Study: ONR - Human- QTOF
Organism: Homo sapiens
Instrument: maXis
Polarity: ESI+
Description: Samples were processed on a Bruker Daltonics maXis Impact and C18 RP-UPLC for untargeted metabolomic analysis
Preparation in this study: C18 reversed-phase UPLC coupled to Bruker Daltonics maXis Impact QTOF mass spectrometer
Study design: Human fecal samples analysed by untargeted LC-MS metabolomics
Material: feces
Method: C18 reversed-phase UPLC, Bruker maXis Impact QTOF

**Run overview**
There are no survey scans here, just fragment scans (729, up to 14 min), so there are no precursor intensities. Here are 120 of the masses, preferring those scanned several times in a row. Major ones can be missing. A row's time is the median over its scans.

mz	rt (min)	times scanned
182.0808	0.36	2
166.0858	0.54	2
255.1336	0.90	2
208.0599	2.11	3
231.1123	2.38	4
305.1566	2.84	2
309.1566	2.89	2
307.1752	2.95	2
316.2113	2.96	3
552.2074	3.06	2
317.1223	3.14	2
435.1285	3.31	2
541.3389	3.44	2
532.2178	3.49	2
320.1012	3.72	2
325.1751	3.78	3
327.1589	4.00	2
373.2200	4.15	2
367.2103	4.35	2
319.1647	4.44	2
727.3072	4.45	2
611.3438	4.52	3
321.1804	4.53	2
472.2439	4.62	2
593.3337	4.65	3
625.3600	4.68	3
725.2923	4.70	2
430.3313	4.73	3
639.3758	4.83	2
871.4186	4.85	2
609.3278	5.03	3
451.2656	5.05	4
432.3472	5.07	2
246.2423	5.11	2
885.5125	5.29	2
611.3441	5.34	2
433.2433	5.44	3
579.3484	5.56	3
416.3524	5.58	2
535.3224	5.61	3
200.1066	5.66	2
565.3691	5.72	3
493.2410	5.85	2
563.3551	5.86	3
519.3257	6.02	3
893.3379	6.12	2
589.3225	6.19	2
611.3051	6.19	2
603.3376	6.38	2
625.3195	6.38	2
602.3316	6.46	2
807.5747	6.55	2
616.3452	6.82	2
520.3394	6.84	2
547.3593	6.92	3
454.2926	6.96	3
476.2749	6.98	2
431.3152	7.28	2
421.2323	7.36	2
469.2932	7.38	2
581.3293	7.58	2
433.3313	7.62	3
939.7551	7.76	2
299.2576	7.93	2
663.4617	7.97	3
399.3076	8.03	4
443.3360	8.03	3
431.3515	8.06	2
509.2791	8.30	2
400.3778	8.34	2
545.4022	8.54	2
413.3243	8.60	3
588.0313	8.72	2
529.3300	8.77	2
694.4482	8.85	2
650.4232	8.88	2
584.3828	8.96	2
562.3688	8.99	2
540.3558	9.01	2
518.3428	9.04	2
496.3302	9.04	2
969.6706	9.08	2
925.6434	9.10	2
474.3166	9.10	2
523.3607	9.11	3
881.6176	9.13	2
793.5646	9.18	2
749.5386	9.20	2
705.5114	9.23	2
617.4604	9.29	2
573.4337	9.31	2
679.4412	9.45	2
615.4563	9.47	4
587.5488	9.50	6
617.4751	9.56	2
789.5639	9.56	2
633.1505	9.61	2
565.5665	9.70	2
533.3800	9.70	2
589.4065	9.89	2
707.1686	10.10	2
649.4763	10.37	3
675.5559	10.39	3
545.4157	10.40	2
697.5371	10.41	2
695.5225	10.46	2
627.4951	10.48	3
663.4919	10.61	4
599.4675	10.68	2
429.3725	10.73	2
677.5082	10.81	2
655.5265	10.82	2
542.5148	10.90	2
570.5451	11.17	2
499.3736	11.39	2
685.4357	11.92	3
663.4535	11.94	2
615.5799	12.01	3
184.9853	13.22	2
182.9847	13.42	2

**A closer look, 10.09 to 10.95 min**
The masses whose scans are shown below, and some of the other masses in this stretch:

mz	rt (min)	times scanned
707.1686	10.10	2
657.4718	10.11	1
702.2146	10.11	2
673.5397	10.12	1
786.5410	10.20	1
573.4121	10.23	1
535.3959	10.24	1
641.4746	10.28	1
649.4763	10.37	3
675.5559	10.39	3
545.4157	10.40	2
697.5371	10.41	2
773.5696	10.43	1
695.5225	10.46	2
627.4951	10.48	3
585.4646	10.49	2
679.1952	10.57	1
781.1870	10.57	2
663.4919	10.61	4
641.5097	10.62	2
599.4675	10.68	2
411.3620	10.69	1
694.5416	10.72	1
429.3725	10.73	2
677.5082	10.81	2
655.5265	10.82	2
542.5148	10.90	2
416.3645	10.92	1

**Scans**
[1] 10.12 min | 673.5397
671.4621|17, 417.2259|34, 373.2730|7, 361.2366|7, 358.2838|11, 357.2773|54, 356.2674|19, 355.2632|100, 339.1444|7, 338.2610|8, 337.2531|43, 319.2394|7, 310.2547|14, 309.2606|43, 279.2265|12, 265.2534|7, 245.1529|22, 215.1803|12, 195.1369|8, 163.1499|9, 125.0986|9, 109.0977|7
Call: Likely CCCCCCCCC=CCCCCCCCC(=O)OC1CCC2(C)C(C1)CC(O)C1C2CC(O)C2(C)C(C(C)CCC(=O)O)CCC12 or a close isomer (C42H72O6, [M+H]+). A better scan would help confirm this. Estimated probability 0.71.
Peak assignments: m/z 195.1369 C12H19O2+; m/z 215.1803 C16H23+; m/z 245.1529 C16H21O2+; m/z 265.2534 C18H33O+; m/z 337.2531 C24H33O+; m/z 355.2632 C24H35O2+; m/z 357.2773 C24H37O2+; m/z 361.2366 C22H33O4+; m/z 373.2730 C24H37O3+

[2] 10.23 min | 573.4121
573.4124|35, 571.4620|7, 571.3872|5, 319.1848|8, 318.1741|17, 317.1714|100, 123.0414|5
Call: C33H58NaO6+; most likely C33H58O6 as [M+Na]+. No structure assigned. Estimated probability 0.88.
Peak assignments: m/z 123.0414 C5H8NaO2+; m/z 317.1714 C17H26NaO4+; m/z 573.4124 C33H58NaO6+ (precursor)

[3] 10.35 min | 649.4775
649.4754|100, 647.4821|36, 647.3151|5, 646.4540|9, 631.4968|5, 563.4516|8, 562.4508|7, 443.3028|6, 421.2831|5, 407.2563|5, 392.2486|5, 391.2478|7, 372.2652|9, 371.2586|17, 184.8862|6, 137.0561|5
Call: Ion formula probably C35H66N2NaO7+. Another ion of the same compound would help confirm this.

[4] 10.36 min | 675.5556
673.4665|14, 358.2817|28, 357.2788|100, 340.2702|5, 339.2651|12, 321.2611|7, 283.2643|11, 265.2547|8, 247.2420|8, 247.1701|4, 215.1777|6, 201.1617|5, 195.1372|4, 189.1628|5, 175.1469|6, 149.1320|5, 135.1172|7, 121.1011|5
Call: C42H75O6+; most likely C42H74O6 as [M+H]+. No structure assigned. Estimated probability 0.87.
Peak assignments: m/z 121.1011 C9H13+; m/z 135.1172 C10H15+; m/z 149.1320 C11H17+; m/z 175.1469 C13H19+; m/z 189.1628 C14H21+; m/z 195.1372 C12H19O2+; m/z 247.1701 C16H23O2+; m/z 247.2420 C18H31+; m/z 357.2788 C24H37O2+
Structure candidates for C42H74O6 [M+H]+, most likely first: CCCCCCC(O)CCCCCCCCCCC(=O)OC1CCC2(C)C(CCC3C2CC(O)C2(C)C(C(C)CCC(=O)O)CCC32)C1 (in silico): 0.08; CCCCCCC(O)CCCCCCCCCCC(=O)OC1CCC2(C)C(C1)CC(O)C1C2CCC2(C)C(C(C)CCC(=O)O)CCC12 (in silico): 0.06; something else: 0.86

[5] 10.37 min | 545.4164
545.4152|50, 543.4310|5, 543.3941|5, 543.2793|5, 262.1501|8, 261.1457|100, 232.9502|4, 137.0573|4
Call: C32H58NaO5+; most likely C32H58O5 as [M+Na]+. No structure assigned. Estimated probability 0.87.
Peak assignments: m/z 137.0573 C6H10NaO2+; m/z 261.1457 C14H22NaO3+; m/z 545.4152 C32H58NaO5+ (precursor)
Structure candidates for C32H58O5 [M+Na]+, most likely first: CCCCCCCCCCCCCCCCCC(=O)OC1CCC(C)C23OC(C)C(CC(O)C12C)C3O (in silico): 0.04; CCCCCCCCCCCCCCCCCC(=O)OC1CCC(O)C2CC(=O)OC(C)CCCCC12 (in silico): 0.03; CCCCCCCCCCCCCCCCCOC1OC2OC3(C)CCC4C(C)CCC(C1C)C24OO3 (in silico): 0.03; something else: 0.90

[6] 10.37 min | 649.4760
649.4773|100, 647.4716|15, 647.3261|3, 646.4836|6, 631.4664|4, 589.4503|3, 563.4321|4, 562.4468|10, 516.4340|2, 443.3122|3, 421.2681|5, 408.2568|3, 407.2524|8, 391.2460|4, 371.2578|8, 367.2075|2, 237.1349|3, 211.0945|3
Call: Composition C35H66N2NaO7+; not identified further. Another ion of the same compound would help confirm this. Estimated probability 0.91.
Peak assignments: m/z 211.0945 C9H16NaO4+; m/z 367.2075 C18H32NaO6+; m/z 391.2460 C21H36NaO5+; m/z 407.2524 C20H36N2NaO5+; m/z 421.2681 C21H38N2NaO5+; m/z 562.4468 C34H60NO5+; m/z 563.4321 C34H59O6+; m/z 631.4664 C35H64N2NaO6+ (H2O lost)

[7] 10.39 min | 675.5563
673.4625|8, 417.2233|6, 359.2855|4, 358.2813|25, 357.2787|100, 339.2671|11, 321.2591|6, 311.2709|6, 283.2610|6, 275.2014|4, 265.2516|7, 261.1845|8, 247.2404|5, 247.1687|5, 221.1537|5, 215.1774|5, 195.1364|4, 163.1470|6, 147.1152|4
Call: C42H75O6+; most likely C42H74O6 as [M+H]+. No structure assigned. Estimated probability 0.87.
Peak assignments: m/z 163.1470 C12H19+; m/z 221.1537 C14H21O2+; m/z 247.1687 C16H23O2+; m/z 247.2404 C18H31+; m/z 261.1845 C17H25O2+; m/z 265.2516 C18H33O+; m/z 275.2014 C18H27O2+; m/z 339.2671 C24H35O+; m/z 357.2787 C24H37O2+
Structure candidates for C42H74O6 [M+H]+, most likely first: CCCCCCC(O)CCCCCCCCCCC(=O)OC1CCC2(C)C(CCC3C2CC(O)C2(C)C(C(C)CCC(=O)O)CCC32)C1 (in silico): 0.08; CCCCCCC(O)CCCCCCCCCCC(=O)OC1CCC2(C)C(C1)CC(O)C1C2CCC2(C)C(C(C)CCC(=O)O)CCC12 (in silico): 0.06; something else: 0.86

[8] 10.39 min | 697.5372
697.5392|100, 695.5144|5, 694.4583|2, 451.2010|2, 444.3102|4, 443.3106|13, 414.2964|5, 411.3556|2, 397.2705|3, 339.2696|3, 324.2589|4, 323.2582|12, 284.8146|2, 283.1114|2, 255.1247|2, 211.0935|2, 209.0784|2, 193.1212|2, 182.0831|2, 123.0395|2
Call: Appears at about the same time as scan 4, and together they fit one molecule, C42H74O6, as [M+H]+ there and [M+Na]+ here. That would make the ion C42H74NaO6+.
Peak assignments: m/z 193.1212 C12H17O2+; m/z 209.0784 C9H14NaO4+; m/z 211.0935 C9H16NaO4+; m/z 323.2582 C20H35O3+; m/z 397.2705 C24H38NaO3+; m/z 443.3106 C26H44NaO4+; m/z 697.5392 C42H74NaO6+ (precursor)
Structure candidates for C42H74O6 [M+Na]+, most likely first: CCCCCCC(O)CCCCCCCCCCC(=O)OC1CCC2(C)C(C1)CC(O)C1C2CCC2(C)C(C(C)CCC(=O)O)CCC12 (in silico): 0.05; CCCCCCC(O)CCCCCCCCCCC(=O)OC1CCC2(C)C(CCC3C2CC(O)C2(C)C(C(C)CCC(=O)O)CCC32)C1 (in silico): 0.05; something else: 0.90

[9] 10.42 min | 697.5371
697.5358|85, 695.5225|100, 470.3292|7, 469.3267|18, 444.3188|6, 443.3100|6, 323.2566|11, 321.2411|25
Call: Appears at about the same time as scan 4, and the two masses fit one molecule, C42H74O6, as [M+H]+ there and [M+Na]+ here. That would make the ion C42H74NaO6+.

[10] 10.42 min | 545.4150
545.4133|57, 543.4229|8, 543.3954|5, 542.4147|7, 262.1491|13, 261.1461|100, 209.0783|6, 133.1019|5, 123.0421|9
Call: C32H58NaO5+; most likely C32H58O5 as [M+Na]+. No structure assigned. Estimated probability 0.85.
Peak assignments: m/z 123.0421 C5H8NaO2+; m/z 133.1019 C10H13+; m/z 209.0783 C9H14NaO4+; m/z 261.1461 C14H22NaO3+; m/z 545.4133 C32H58NaO5+ (precursor)
Structure candidates for C32H58O5 [M+Na]+, most likely first: CCCCCCCCCCCCCCCCCC(=O)OC1CCC(C)C23OC(C)C(CC(O)C12C)C3O (in silico): 0.04; CCCCCCCCCCCCCCCCCC(=O)OC1CCC(O)C2CC(=O)OC(C)CCCCC12 (in silico): 0.03; CCCCCCCCCCCCCCCCCOC1OC2OC3(C)CCC4C(C)CCC(C1C)C24OO3 (in silico): 0.03; something else: 0.90

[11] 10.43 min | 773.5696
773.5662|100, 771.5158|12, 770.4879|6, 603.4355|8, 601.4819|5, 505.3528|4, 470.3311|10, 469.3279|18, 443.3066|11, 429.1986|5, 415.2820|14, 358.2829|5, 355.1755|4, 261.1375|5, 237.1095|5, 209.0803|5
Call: [M+Na]+ of C48H78O6; a weak lead is CC(CCC(=O)O)C1CCC2C3CCC4CC(OC(=O)CCC(C)C5CCC6C7CCC8CC(O)CCC8(C)C7CC(O)C56C)CCC4(C)C3CCC12C or something close to it. Another ion of the same compound would help confirm this. Estimated probability 0.50.
Peak assignments: m/z 209.0803 C11H13O4+; m/z 237.1095 C11H18NaO4+; m/z 505.3528 C30H49O6+; m/z 603.4355 C38H60NaO4+; m/z 773.5662 C48H78NaO6+ (precursor)

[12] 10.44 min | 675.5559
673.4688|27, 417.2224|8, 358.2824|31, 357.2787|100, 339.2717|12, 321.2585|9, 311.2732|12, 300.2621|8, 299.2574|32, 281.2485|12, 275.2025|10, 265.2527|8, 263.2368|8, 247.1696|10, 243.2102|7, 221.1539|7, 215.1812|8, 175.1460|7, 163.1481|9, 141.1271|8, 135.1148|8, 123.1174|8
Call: Composition C42H75O6+; not identified further. A better scan would help confirm this. Estimated probability 0.92.
Peak assignments: m/z 123.1174 C9H15+; m/z 141.1271 C9H17O+; m/z 163.1481 C12H19+; m/z 221.1539 C14H21O2+; m/z 243.2102 C18H27+; m/z 247.1696 C16H23O2+; m/z 263.2368 C18H31O+; m/z 265.2527 C18H33O+; m/z 281.2485 C18H33O2+; m/z 299.2574 C18H35O3+; m/z 311.2732 C23H35+; m/z 321.2585 C24H33+; m/z 357.2787 C24H37O2+

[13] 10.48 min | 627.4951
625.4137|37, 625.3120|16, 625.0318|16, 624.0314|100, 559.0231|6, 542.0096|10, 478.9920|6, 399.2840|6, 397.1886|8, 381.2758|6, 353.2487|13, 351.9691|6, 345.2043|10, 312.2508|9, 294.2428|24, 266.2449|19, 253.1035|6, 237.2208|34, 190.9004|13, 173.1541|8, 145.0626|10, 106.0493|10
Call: Ion formula probably C35H67N2O7+. A better scan would help confirm this. Much of the strong signal is not assigned to this ion.

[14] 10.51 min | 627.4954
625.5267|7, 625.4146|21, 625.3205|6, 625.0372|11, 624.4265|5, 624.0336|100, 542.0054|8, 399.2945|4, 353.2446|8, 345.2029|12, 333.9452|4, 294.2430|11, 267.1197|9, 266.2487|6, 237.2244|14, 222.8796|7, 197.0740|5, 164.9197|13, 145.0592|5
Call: Ion formula probably C35H67N2O7+. A better scan would help confirm this. Much of the strong signal is not assigned to this ion.

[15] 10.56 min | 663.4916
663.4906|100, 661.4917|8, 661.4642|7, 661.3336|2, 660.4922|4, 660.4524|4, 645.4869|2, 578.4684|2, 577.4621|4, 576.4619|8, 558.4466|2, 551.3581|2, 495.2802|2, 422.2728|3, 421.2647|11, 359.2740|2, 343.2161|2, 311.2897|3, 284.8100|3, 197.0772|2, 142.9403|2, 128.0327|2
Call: Ion formula probably C36H68N2NaO7+.

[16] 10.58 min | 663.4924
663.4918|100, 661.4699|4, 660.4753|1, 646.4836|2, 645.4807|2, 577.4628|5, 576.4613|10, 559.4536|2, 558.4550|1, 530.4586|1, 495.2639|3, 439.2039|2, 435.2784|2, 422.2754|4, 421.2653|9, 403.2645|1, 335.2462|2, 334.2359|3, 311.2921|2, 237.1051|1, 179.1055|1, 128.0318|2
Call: [M+Na]+ of C36H68N2O7; a weak lead is Topostin D (D640), CCCCCCCCCCCCCC(CC(=O)NCC(=O)NC(CO)C(=O)O)OC(=O)CCCCCCCCCCCC(C)C or something close to it. Estimated probability 0.52.
Peak assignments: m/z 128.0318 C3H7NNaO3+; m/z 179.1055 C11H15O2+; m/z 403.2645 C19H40NaO7+; m/z 421.2653 C21H38N2NaO5+; m/z 530.4586 C34H60NO3+; m/z 559.4536 C32H63O7+; m/z 645.4807 C36H66N2NaO6+ (H2O lost); m/z 663.4918 C36H68N2NaO7+ (precursor)

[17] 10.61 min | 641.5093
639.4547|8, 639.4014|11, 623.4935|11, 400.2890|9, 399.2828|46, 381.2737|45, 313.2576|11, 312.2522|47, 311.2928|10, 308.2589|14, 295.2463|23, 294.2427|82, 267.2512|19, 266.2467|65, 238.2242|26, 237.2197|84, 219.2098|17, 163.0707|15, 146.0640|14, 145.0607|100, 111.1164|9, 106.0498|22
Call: Comes out with scan 16, and together they fit one molecule, C36H68N2O7, as [M+Na]+ there and [M+H]+ here. So this ion is probably C36H69N2O7+.
Peak assignments: m/z 106.0498 C3H8NO3+; m/z 111.1164 C8H15+; m/z 145.0607 C5H9N2O3+; m/z 163.0707 C5H11N2O4+; m/z 219.2098 C16H27+; m/z 237.2197 C16H29O+; m/z 266.2467 C17H32NO+; m/z 294.2427 C18H32NO2+; m/z 308.2589 C19H34NO2+; m/z 311.2928 C20H39O2+; m/z 312.2522 C18H34NO3+; m/z 381.2737 C21H37N2O4+; m/z 399.2828 C21H39N2O5+
Structure candidates for C36H68N2O7 [M+H]+, most likely first: Topostin D (D640), CCCCCCCCCCCCCC(CC(=O)NCC(=O)NC(CO)C(=O)O)OC(=O)CCCCCCCCCCCC(C)C: 0.21; CC(C)CCCCCCCCCCCC(=O)OC(CCCCCCCCCCC(C)C)CC(=O)NCC(=O)NC(CO)C(=O)O: 0.20; NAGlySer 15:0/16:0, CCCCCCCCCCCCCCC(=O)OC(CCCCCCCC)CCCCCCC(=O)NCC(=O)NC(CO)C(=O)O: 0.13; something else: 0.46

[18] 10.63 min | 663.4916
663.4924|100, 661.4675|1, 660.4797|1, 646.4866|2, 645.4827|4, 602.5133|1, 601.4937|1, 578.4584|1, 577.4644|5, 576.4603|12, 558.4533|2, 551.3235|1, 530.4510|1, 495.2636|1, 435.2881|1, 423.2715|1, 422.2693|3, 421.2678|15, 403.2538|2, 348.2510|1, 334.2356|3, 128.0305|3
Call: [M+Na]+ of C36H68N2O7; a weak lead is Topostin D (D640), CCCCCCCCCCCCCC(CC(=O)NCC(=O)NC(CO)C(=O)O)OC(=O)CCCCCCCCCCCC(C)C or something close to it. Estimated probability 0.52.
Peak assignments: m/z 421.2678 C21H38N2NaO5+; m/z 530.4510 C32H61NNaO3+; m/z 558.4533 C35H60NO4+; m/z 601.4937 C35H66N2NaO4+ (CH2O3 lost); m/z 645.4827 C36H66N2NaO6+ (H2O lost); m/z 663.4924 C36H68N2NaO7+ (precursor)

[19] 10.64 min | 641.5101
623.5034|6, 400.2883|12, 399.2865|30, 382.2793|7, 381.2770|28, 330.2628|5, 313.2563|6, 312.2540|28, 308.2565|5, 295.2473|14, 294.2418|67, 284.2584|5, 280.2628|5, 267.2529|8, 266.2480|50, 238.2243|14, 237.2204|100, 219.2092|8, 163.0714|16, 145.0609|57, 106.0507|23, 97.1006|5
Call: Comes out with scan 16, and the two masses fit one molecule, C36H68N2O7, as [M+Na]+ there and [M+H]+ here. The ion is then C36H69N2O7+.
Peak assignments: m/z 97.1006 C7H13+; m/z 106.0507 C3H8NO3+; m/z 145.0609 C5H9N2O3+; m/z 163.0714 C5H11N2O4+; m/z 219.2092 C16H27+; m/z 237.2204 C16H29O+; m/z 266.2480 C17H32NO+; m/z 280.2628 C18H34NO+; m/z 284.2584 C17H34NO2+; m/z 294.2418 C18H32NO2+; m/z 308.2565 C19H34NO2+; m/z 312.2540 C18H34NO3+; m/z 330.2628 C18H36NO4+; m/z 399.2865 C21H39N2O5+
Structure candidates for C36H68N2O7 [M+H]+, most likely first: Topostin D (D640), CCCCCCCCCCCCCC(CC(=O)NCC(=O)NC(CO)C(=O)O)OC(=O)CCCCCCCCCCCC(C)C: 0.21; CC(C)CCCCCCCCCCCC(=O)OC(CCCCCCCCCCC(C)C)CC(=O)NCC(=O)NC(CO)C(=O)O: 0.20; NAGlySer 15:0/16:0, CCCCCCCCCCCCCCC(=O)OC(CCCCCCCC)CCCCCCC(=O)NCC(=O)NC(CO)C(=O)O: 0.13; something else: 0.46

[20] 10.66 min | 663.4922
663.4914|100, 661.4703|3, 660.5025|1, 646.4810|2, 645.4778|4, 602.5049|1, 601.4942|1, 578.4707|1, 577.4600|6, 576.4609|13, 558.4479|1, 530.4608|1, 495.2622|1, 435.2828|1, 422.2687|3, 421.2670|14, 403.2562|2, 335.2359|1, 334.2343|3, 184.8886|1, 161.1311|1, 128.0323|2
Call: [M+Na]+ of C36H68N2O7; a weak lead is Topostin D (D640), CCCCCCCCCCCCCC(CC(=O)NCC(=O)NC(CO)C(=O)O)OC(=O)CCCCCCCCCCCC(C)C or something close to it. Estimated probability 0.52.
Peak assignments: m/z 128.0323 C3H7NNaO3+; m/z 334.2343 C18H33NNaO3+; m/z 403.2562 C21H36N2NaO4+; m/z 421.2670 C21H38N2NaO5+; m/z 435.2828 C22H40N2NaO5+; m/z 645.4778 C36H66N2NaO6+ (H2O lost); m/z 663.4914 C36H68N2NaO7+ (precursor)

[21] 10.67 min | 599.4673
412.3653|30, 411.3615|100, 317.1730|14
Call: C38H63O5+; most likely C38H62O5 as [M+H]+. No structure assigned. Estimated probability 0.74.
Peak assignments: m/z 317.1730 C19H25O4+; m/z 411.3615 C29H47O+
Structure candidates for C38H62O5 [M+H]+, most likely first: CCC(CCC(C)C1CCC2C3C(=O)C=C4CC(OC(=O)CCCCCCCC(=O)O)CCC4(C)C3CCC12C)C(C)C (in silico): 0.15; something else: 0.85

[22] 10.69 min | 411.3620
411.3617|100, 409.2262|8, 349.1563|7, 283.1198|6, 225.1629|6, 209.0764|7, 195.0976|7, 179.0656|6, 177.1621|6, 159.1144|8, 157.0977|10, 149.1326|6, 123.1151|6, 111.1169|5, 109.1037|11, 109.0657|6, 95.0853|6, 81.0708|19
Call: Ion formula probably C29H47O+. A better scan would help confirm this.

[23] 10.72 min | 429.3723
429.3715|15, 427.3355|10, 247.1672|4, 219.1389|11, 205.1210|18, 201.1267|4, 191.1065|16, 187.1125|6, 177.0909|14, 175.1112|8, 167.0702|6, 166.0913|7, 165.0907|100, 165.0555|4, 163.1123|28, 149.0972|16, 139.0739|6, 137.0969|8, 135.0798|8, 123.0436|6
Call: Composition C29H49O2+; not identified further. Estimated probability 0.98.
Peak assignments: m/z 123.0436 C7H7O2+; m/z 135.0798 C9H11O+; m/z 163.1123 C11H15O+; m/z 165.0907 C10H13O2+; m/z 175.1112 C12H15O+; m/z 177.0909 C11H13O2+; m/z 187.1125 C13H15O+; m/z 191.1065 C12H15O2+; m/z 201.1267 C14H17O+; m/z 205.1210 C13H17O2+; m/z 429.3715 C29H49O2+ (precursor)
Structure candidates for C29H48O2 [M+H]+, most likely first: Cc1c(C)c2c(c(C)c1O)CCC(C)(C=CCC(C)CCCC(C)CCCC(C)C)O2: 0.26; something else: 0.74

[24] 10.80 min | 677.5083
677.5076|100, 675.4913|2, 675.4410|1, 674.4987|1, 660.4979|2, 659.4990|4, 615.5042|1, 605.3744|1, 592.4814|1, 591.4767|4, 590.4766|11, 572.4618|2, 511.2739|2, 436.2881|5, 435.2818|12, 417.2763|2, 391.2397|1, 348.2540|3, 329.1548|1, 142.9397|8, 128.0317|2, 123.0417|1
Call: [M+Na]+ of C37H70N2O7; a weak lead is CC(C)CCCCCCCCCCCC(=O)OC(CCCCCCCCCCCC(C)C)CC(=O)NCC(=O)NC(CO)C(=O)O or something close to it. Estimated probability 0.52.
Peak assignments: m/z 123.0417 C5H8NaO2+; m/z 128.0317 C3H7NNaO3+; m/z 348.2540 C21H34NO3+; m/z 391.2397 C16H36N2NaO7+; m/z 435.2818 C22H40N2NaO5+; m/z 572.4618 C34H63NNaO4+; m/z 615.5042 C36H68N2NaO4+ (CH2O3 lost); m/z 659.4990 C37H68N2NaO6+ (H2O lost); m/z 677.5076 C37H70N2NaO7+ (precursor)
Structure candidates for C37H70N2O7 [M+Na]+, most likely first: CC(C)CCCCCCCCCCCC(=O)OC(CCCCCCCCCCCC(C)C)CC(=O)NCC(=O)NC(CO)C(=O)O: 0.41; NAGlySer 15:0/17:0, CCCCCCCCCCCCCCC(=O)OC(CCCCCCCC)CCCCCCCC(=O)NCC(=O)NC(CO)C(=O)O: 0.11; CCCC(C)CCCCCCCCCC(CC(=O)NCC(=O)NC(CO)C(=O)O)OC(=O)CCCCCCCCCCCC(C)C: 0.06; something else: 0.42

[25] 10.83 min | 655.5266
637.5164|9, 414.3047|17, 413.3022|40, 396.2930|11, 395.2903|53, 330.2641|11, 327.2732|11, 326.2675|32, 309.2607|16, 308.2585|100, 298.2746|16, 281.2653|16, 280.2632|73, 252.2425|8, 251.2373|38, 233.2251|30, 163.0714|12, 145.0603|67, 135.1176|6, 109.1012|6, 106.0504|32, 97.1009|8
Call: Comes out with scan 24, and the two masses fit one molecule, C37H70N2O7, as [M+Na]+ there and [M+H]+ here. The ion is then C37H71N2O7+.
Peak assignments: m/z 97.1009 C7H13+; m/z 106.0504 C3H8NO3+; m/z 109.1012 C8H13+; m/z 145.0603 C5H9N2O3+; m/z 163.0714 C5H11N2O4+; m/z 233.2251 C17H29+; m/z 251.2373 C17H31O+; m/z 280.2632 C18H34NO+; m/z 298.2746 C18H36NO2+; m/z 308.2585 C19H34NO2+; m/z 326.2675 C19H36NO3+; m/z 330.2641 C18H36NO4+; m/z 395.2903 C22H39N2O4+; m/z 413.3022 C22H41N2O5+; m/z 637.5164 C37H69N2O6+ (H2O lost)
Structure candidates for C37H70N2O7 [M+H]+, most likely first: CC(C)CCCCCCCCCCCC(=O)OC(CCCCCCCCCCCC(C)C)CC(=O)NCC(=O)NC(CO)C(=O)O: 0.49; NAGlySer 15:0/17:0, CCCCCCCCCCCCCCC(=O)OC(CCCCCCCC)CCCCCCCC(=O)NCC(=O)NC(CO)C(=O)O: 0.05; something else: 0.46

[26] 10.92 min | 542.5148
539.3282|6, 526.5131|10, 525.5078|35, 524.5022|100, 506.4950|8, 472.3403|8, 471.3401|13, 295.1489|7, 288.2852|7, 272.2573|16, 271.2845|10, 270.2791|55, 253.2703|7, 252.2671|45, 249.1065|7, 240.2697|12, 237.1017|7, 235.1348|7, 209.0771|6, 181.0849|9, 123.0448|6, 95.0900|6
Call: C33H68NO4+; most likely C33H67NO4 as [M+H]+. No structure assigned. Estimated probability 0.96.
Peak assignments: m/z 123.0448 C7H7O2+; m/z 252.2671 C17H34N+; m/z 270.2791 C17H36NO+; m/z 272.2573 C16H34NO2+; m/z 506.4950 C33H64NO2+ (2 H2O lost); m/z 524.5022 C33H66NO3+ (H2O lost)

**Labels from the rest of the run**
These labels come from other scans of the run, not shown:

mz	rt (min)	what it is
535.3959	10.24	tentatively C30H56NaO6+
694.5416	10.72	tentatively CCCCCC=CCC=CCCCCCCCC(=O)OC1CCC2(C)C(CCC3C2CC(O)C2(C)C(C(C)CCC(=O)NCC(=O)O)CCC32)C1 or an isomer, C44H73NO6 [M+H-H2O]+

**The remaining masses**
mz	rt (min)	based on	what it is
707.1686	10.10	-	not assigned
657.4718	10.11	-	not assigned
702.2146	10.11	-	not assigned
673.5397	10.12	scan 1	likely CCCCCCCCC=CCCCCCCCC(=O)OC1CCC2(C)C(C1)CC(O)C1C2CC(O)C2(C)C(C(C)CCC(=O)O)CCC12 or an isomer, C42H72O6 [M+H]+
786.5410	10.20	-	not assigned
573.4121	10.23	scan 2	probably C33H58O6 [M+Na]+
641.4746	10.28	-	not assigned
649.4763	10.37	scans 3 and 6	tentatively C35H66N2NaO7+
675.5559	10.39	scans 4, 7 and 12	probably C42H74O6 [M+H]+
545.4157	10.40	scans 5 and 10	probably C32H58O5 [M+Na]+
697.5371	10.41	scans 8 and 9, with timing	probably [M+Na]+ of the molecule that gives 675.5559 (C42H74O6)
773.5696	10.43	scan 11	tentatively CC(CCC(=O)O)C1CCC2C3CCC4CC(OC(=O)CCC(C)C5CCC6C7CCC8CC(O)CCC8(C)C7CC(O)C56C)CCC4(C)C3CCC12C or an isomer, C48H78O6 [M+Na]+
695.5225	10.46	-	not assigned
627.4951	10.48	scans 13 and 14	tentatively C35H67N2O7+ (the spectrum may be mixed)
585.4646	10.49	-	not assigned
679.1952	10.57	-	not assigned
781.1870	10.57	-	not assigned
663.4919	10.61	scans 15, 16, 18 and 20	tentatively Topostin D (D640) or an isomer, C36H68N2O7 [M+Na]+
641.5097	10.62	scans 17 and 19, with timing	probably [M+H]+ of the molecule that gives 663.4919 (tentatively Topostin D (D640) or an isomer)
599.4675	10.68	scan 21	probably C38H62O5 [M+H]+
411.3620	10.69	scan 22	tentatively C29H47O+
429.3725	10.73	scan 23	C29H49O2+
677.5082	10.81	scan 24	tentatively CC(C)CCCCCCCCCCCC(=O)OC(CCCCCCCCCCCC(C)C)CC(=O)NCC(=O)NC(CO)C(=O)O or an isomer, C37H70N2O7 [M+Na]+
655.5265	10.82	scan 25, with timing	probably [M+H]+ of the molecule that gives 677.5082 (C37H70N2O7)
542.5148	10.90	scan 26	probably C33H67NO4 [M+H]+
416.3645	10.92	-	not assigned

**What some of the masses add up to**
- At 10.39 min, 2 masses probably come from one molecule, C42H74O6: 675.5559 [M+H]+ and 697.5371 [M+Na]+.
- At 10.61 min, 2 masses probably come from one molecule, tentatively Topostin D (D640) or an isomer (C36H68N2O7): 663.4919 [M+Na]+ and 641.5097 [M+H]+.
- At 10.81 min, 2 masses probably come from one molecule, tentatively CC(C)CCCCCCCCCCCC(=O)OC(CCCCCCCCCCCC(C)C)CC(=O)NCC(=O)NC(CO)C(=O)O or an isomer (C37H70N2O7): 677.5082 [M+Na]+ and 655.5265 [M+H]+.